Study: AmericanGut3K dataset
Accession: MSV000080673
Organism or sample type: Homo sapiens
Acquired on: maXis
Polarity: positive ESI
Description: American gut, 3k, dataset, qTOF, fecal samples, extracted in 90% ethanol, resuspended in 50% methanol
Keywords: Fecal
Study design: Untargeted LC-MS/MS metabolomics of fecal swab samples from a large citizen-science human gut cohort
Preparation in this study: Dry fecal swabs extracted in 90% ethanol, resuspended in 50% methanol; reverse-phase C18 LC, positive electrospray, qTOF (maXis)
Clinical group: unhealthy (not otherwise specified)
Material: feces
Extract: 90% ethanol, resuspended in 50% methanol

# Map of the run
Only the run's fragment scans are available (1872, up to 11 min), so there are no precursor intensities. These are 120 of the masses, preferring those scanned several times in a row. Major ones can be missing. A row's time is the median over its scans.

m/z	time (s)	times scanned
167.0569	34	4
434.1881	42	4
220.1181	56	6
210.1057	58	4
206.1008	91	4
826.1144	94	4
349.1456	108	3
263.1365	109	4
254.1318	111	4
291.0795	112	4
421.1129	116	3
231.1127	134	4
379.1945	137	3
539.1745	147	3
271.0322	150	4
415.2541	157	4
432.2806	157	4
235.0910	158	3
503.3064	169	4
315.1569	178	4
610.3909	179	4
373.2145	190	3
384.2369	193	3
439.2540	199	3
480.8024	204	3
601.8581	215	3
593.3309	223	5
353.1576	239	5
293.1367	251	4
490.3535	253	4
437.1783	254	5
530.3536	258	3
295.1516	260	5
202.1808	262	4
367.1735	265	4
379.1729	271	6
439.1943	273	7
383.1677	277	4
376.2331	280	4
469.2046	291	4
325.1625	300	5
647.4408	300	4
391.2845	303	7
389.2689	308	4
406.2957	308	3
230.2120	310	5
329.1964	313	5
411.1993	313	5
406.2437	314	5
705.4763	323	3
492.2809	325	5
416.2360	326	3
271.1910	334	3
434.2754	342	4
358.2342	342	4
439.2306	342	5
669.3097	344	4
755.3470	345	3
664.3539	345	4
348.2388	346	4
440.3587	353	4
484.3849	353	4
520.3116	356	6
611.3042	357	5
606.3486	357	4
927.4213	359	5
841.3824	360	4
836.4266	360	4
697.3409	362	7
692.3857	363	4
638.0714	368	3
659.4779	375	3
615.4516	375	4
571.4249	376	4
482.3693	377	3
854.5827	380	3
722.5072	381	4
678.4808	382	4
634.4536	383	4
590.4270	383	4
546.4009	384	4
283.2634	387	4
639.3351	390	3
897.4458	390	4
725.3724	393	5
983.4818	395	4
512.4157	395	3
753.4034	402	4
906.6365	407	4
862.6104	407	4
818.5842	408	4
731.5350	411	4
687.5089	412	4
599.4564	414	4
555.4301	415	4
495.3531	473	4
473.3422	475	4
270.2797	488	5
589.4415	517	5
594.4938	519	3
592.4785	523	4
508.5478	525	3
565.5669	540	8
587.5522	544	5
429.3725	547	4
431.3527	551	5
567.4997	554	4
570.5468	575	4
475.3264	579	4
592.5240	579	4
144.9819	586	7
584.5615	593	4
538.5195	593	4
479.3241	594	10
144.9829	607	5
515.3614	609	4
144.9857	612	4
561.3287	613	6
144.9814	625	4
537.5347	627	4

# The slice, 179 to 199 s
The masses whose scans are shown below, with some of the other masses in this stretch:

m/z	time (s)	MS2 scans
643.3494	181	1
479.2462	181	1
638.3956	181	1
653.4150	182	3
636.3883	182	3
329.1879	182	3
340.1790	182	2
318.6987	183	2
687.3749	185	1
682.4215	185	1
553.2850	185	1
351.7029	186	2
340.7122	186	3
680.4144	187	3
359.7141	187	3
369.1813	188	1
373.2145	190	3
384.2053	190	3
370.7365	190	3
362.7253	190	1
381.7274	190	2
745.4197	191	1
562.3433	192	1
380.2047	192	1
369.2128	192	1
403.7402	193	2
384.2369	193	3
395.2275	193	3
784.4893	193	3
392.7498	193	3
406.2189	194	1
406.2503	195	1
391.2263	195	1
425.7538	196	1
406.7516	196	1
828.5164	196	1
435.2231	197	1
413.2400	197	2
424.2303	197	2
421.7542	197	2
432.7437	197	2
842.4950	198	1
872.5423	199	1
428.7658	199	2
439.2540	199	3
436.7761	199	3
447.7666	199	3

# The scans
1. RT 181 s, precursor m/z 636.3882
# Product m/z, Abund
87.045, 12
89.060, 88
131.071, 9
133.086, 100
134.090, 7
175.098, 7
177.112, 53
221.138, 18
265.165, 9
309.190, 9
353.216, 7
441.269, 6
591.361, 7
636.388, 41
Fragments with one fitting formula: 131.071 C6H11O3+, 89.060 C4H9O2+, 87.045 C4H7O2+. Possible markers: 89.060 (polyethylene glycol unit).

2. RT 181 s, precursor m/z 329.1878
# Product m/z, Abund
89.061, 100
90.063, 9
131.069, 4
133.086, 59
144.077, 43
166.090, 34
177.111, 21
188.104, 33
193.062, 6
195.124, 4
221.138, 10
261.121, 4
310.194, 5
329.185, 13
Best ion formula, uncertain: C19H25N2O3+. A better scan would help confirm this.

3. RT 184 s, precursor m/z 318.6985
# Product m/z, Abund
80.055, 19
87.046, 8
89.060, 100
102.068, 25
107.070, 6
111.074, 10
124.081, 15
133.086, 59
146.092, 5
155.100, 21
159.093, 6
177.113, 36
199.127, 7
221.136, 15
Fragments with one fitting formula: 107.070 C4H11O3+, 89.060 C4H9O2+. Possible markers: 89.060 (polyethylene glycol unit).

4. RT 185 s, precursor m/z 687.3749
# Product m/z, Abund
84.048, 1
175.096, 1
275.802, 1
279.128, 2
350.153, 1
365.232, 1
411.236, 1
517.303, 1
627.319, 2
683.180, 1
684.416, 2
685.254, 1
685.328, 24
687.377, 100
Best ion formula, uncertain: C29H60NaO16+. This ion alone may not settle the call.

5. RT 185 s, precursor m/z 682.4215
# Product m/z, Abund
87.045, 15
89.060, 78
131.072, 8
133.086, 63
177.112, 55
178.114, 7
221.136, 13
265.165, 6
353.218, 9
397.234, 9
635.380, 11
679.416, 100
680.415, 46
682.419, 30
Ion C29H64NO16+, likely [M+NH4]+ of C29H60O16; structure open.
Peaks: 635.380 = C28H59O15+ (loss of CH5NO) | 353.218 = C16H33O8+ | 265.165 = C12H25O6+ | 177.112 = C8H17O4+ | 89.060 = C4H9O2+

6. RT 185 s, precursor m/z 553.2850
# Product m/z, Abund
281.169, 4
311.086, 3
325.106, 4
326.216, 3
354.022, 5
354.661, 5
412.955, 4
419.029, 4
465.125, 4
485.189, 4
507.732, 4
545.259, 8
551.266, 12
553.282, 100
Best ion formula, uncertain: C23H46NaO13+. This ion alone may not settle the call.

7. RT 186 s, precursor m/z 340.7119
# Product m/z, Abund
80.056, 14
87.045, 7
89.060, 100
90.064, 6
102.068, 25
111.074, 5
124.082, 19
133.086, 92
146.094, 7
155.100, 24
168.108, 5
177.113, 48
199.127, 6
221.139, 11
Fragments with one fitting formula: 89.060 C4H9O2+. Possible markers: 89.060 (polyethylene glycol unit).

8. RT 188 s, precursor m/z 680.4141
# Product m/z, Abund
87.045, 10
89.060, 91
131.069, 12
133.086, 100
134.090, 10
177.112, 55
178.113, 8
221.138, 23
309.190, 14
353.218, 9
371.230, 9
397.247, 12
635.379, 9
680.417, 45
[M+H]+ of C30H62O16; best candidate, uncertain: HO-PEG15-OH, OCCOCCOCCOCCOCCOCCOCCOCCOCCOCCOCCOCCOCCOCCOCCO. What was isolated is the M+1 isotope of that ion.

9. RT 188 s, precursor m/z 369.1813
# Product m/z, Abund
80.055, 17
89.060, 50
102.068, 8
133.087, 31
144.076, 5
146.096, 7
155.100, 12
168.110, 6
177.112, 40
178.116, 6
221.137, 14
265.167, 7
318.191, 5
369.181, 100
Ion C21H25N2O4+, likely [M+H]+ of C21H24N2O4; structure open.
Peaks: 369.181 = C21H25N2O4+ precursor | 146.096 = C10H12N+

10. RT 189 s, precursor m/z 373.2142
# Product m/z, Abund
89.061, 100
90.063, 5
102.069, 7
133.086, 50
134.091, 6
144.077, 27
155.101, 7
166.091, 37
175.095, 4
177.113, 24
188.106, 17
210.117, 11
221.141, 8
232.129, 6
Likely magnesium adduct ion: MgC11H33N4O8+.

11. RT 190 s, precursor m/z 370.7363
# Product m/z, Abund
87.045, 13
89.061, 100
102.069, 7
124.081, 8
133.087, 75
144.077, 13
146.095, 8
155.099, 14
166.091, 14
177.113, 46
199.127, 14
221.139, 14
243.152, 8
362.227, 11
Fragments with one fitting formula: 146.095 C10H12N+, 87.045 C4H7O2+.

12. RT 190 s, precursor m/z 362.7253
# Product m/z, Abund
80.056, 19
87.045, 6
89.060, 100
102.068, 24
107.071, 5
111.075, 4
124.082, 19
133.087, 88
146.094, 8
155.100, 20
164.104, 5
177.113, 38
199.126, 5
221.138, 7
Fragments with one fitting formula: 89.060 C4H9O2+. Possible markers: 89.060 (polyethylene glycol unit).

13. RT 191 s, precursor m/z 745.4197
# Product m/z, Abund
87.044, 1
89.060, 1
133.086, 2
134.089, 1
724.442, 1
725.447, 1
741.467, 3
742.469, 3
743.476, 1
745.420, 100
Best ion formula, uncertain: C32H66NaO17+. A better scan would help confirm this.

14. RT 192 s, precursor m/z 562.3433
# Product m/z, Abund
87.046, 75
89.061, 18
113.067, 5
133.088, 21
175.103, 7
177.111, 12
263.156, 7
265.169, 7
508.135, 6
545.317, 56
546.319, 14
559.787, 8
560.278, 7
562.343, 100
Best ion formula, uncertain: C24H52NO13+.

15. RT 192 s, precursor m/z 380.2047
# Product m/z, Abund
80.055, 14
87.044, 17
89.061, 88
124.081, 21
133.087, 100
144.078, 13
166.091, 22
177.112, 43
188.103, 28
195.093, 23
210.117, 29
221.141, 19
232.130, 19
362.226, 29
Best ion formula, uncertain: C20H30NO6+. A better scan would help confirm this.

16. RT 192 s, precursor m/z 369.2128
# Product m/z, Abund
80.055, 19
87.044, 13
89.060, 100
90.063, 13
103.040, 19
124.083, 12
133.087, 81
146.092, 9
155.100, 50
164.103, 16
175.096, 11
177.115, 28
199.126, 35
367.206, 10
Likely magnesium adduct ion: MgC15H36NO5Cl+.

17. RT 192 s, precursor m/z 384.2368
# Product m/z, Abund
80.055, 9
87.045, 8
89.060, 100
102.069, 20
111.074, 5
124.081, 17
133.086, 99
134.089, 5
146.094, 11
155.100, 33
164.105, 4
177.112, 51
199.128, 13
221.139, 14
Best ion formula, uncertain: C20H34NO6+. A better scan would help confirm this.
Peaks: 221.139 = C10H21O5+ (loss of C10H13NO) | 177.112 = C8H17O4+ | 89.060 = C4H9O2+ | 87.045 = C4H7O2+

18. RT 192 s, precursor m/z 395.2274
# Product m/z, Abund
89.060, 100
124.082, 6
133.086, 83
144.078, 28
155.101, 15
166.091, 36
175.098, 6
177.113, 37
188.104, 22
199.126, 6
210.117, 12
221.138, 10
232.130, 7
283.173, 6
Best ion formula, uncertain: C18H35O9+. This ion alone may not settle the call.
Peaks: 283.173 = C12H27O7+ (loss of C6H8O2) | 221.138 = C10H21O5+ (loss of C8H14O4) | 89.060 = C4H9O2+

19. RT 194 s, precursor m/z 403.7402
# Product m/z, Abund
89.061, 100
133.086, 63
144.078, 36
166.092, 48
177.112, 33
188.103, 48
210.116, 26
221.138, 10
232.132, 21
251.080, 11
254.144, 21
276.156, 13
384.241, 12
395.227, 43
Unknown.

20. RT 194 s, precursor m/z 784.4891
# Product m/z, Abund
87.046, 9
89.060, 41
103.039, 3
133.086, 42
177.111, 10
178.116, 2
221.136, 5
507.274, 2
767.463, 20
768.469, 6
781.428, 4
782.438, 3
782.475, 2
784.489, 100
Likely HO-PEG17-OH, OCCOCCOCCOCCOCCOCCOCCOCCOCCOCCOCCOCCOCCOCCOCCOCCOCCO (C34H70O18, [M+NH4]+). Likely class: Organooxygen compounds.
Structure candidates for C34H70O18 [M+NH4]+, most likely first: 0.78 HO-PEG17-OH, OCCOCCOCCOCCOCCOCCOCCOCCOCCOCCOCCOCCOCCOCCOCCOCCOCCO | 0.22 none of these
Peaks: 784.489 = C34H74NO18+ precursor | 767.463 = C34H71O18+ (loss of NH3) | 177.111 = C8H17O4+ from *CCOCCOCCOCCO | 103.039 = C4H7O3+ | 89.060 = C4H9O2+ from *CCOCCO

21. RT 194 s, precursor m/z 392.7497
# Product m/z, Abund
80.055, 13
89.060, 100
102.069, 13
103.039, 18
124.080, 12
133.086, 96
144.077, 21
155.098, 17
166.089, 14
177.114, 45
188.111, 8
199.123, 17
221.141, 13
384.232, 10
Fragments with one fitting formula: 103.039 C4H7O3+, 89.060 C4H9O2+. Possible markers: 89.060 (polyethylene glycol unit).

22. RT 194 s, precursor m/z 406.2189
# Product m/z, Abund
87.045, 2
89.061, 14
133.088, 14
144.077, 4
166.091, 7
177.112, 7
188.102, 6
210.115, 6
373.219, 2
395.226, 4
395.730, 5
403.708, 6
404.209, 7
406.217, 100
Best ion formula, uncertain: C20H33NNaO6+. This ion alone may not settle the call.

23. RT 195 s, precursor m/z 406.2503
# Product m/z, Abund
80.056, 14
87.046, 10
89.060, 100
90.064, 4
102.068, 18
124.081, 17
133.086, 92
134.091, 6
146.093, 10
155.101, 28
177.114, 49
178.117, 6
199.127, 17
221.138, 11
Fragments with one fitting formula: 89.060 C4H9O2+. Possible markers: 89.060 (polyethylene glycol unit).

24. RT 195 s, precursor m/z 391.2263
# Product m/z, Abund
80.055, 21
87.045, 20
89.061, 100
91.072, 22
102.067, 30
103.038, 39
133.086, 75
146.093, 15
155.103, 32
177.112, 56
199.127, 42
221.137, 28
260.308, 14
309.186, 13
Likely magnesium adduct ion: MgC14H36N2O7Na+.

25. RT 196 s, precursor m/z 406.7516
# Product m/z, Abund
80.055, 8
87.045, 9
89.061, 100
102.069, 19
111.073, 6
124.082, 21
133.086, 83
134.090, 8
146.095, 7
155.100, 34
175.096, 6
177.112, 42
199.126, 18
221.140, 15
Fragments with one fitting formula: 87.045 C4H7O2+.

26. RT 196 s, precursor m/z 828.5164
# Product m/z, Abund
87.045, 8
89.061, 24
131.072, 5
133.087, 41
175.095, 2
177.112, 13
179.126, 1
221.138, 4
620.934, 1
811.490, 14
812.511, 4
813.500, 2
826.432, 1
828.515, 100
[M+NH4]+ of C36H74O19; best candidate, uncertain: OCCOCCOCCOCCOCCOCCOCCOCCOCCOCCOCCOCCOCCOCCOCCOCCOCCOCCO. Likely class: Organooxygen compounds.
Structure candidates for C36H74O19 [M+NH4]+, most likely first: 0.62 OCCOCCOCCOCCOCCOCCOCCOCCOCCOCCOCCOCCOCCOCCOCCOCCOCCOCCO | 0.38 none of these
Peaks: 828.515 = C36H78NO19+ precursor | 811.490 = C36H75O19+ (loss of NH3) | 221.138 = C10H21O5+ | 177.112 = C8H17O4+ | 175.095 = C8H15O4+ | 87.045 = C4H7O2+

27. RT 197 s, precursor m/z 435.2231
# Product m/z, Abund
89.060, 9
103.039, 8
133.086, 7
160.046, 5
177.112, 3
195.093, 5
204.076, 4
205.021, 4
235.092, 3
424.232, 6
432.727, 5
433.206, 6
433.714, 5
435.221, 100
Fragments with one fitting formula: 103.039 C4H7O3+, 89.060 C4H9O2+. Possible markers: 89.060 (polyethylene glycol unit).

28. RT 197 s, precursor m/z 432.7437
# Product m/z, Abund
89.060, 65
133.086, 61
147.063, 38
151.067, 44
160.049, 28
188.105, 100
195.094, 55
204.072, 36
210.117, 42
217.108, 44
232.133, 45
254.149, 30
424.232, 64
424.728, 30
Fragments with one fitting formula: 89.060 C4H9O2+. Possible markers: 89.060 (polyethylene glycol unit).

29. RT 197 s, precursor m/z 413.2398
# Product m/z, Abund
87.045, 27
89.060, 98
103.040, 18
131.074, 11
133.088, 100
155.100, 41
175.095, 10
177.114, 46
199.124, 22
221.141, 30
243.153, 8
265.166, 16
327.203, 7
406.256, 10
Likely magnesium adduct ion: MgC15H39N3O6S+.

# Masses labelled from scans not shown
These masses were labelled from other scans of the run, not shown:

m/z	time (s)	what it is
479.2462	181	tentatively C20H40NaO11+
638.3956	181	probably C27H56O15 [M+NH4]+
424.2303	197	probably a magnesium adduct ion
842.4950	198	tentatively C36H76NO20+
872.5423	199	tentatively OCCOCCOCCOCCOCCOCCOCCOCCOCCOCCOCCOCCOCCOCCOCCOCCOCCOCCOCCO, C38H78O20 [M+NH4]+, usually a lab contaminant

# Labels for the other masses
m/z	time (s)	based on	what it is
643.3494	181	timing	probably [M+Na]+ of the molecule that gives 638.3956 (C27H56O15)
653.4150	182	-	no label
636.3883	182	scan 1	no label
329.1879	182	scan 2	tentatively C19H25N2O3+
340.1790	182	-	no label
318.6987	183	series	likely a PEG-type polymer or detergent, in a series with steps of C2H4O
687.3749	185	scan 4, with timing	probably [M+Na]+ of the molecule that gives 682.4215 (C29H60O16)
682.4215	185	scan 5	probably C29H60O16 [M+NH4]+
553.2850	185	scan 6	tentatively C23H46NaO13+
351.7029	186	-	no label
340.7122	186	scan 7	no label
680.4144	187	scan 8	perhaps an isotope peak of C30H63O16+
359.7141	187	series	likely a PEG-type polymer or detergent, in a series with steps of C2H4O
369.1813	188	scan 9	probably C21H24N2O4 [M+H]+
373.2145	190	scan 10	probably a magnesium adduct ion
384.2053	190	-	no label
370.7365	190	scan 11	no label
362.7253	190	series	likely a PEG-type polymer or detergent, in a series with steps of C2H4O
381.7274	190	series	likely a PEG-type polymer or detergent, in a series with steps of C2H4O
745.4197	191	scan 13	tentatively C32H66NaO17+
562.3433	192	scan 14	tentatively C24H52NO13+
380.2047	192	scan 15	tentatively C20H30NO6+
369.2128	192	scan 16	probably a magnesium adduct ion
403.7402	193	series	likely a PEG-type polymer or detergent, in a series with steps of C2H4O
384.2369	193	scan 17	tentatively C20H34NO6+
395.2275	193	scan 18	tentatively C18H35O9+
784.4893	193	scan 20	likely HO-PEG17-OH, C34H70O18 [M+NH4]+, usually a lab contaminant
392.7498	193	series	likely a PEG-type polymer or detergent, in a series with steps of C2H4O
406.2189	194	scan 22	tentatively C20H33NNaO6+
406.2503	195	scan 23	no label
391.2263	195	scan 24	probably a magnesium adduct ion
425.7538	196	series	likely a PEG-type polymer or detergent, in a series with steps of C2H4O
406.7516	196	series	likely a PEG-type polymer or detergent, in a series with steps of C2H4O
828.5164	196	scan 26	tentatively OCCOCCOCCOCCOCCOCCOCCOCCOCCOCCOCCOCCOCCOCCOCCOCCOCCOCCO, C36H74O19 [M+NH4]+, usually a lab contaminant
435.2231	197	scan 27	no label
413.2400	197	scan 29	probably a magnesium adduct ion
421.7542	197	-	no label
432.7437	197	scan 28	no label
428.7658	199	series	likely a PEG-type polymer or detergent, in a series with steps of C2H4O
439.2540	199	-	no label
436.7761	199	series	likely a PEG-type polymer or detergent, in a series with steps of C2H4O
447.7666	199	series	likely a PEG-type polymer or detergent, in a series with steps of C2H4O

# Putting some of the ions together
- At 181 s, 2 masses probably come from one molecule, C27H56O15: 638.3956 [M+NH4]+ and 643.3494 [M+Na]+.
- At 185 s, 2 masses probably come from one molecule, C29H60O16: 682.4215 [M+NH4]+ and 687.3749 [M+Na]+.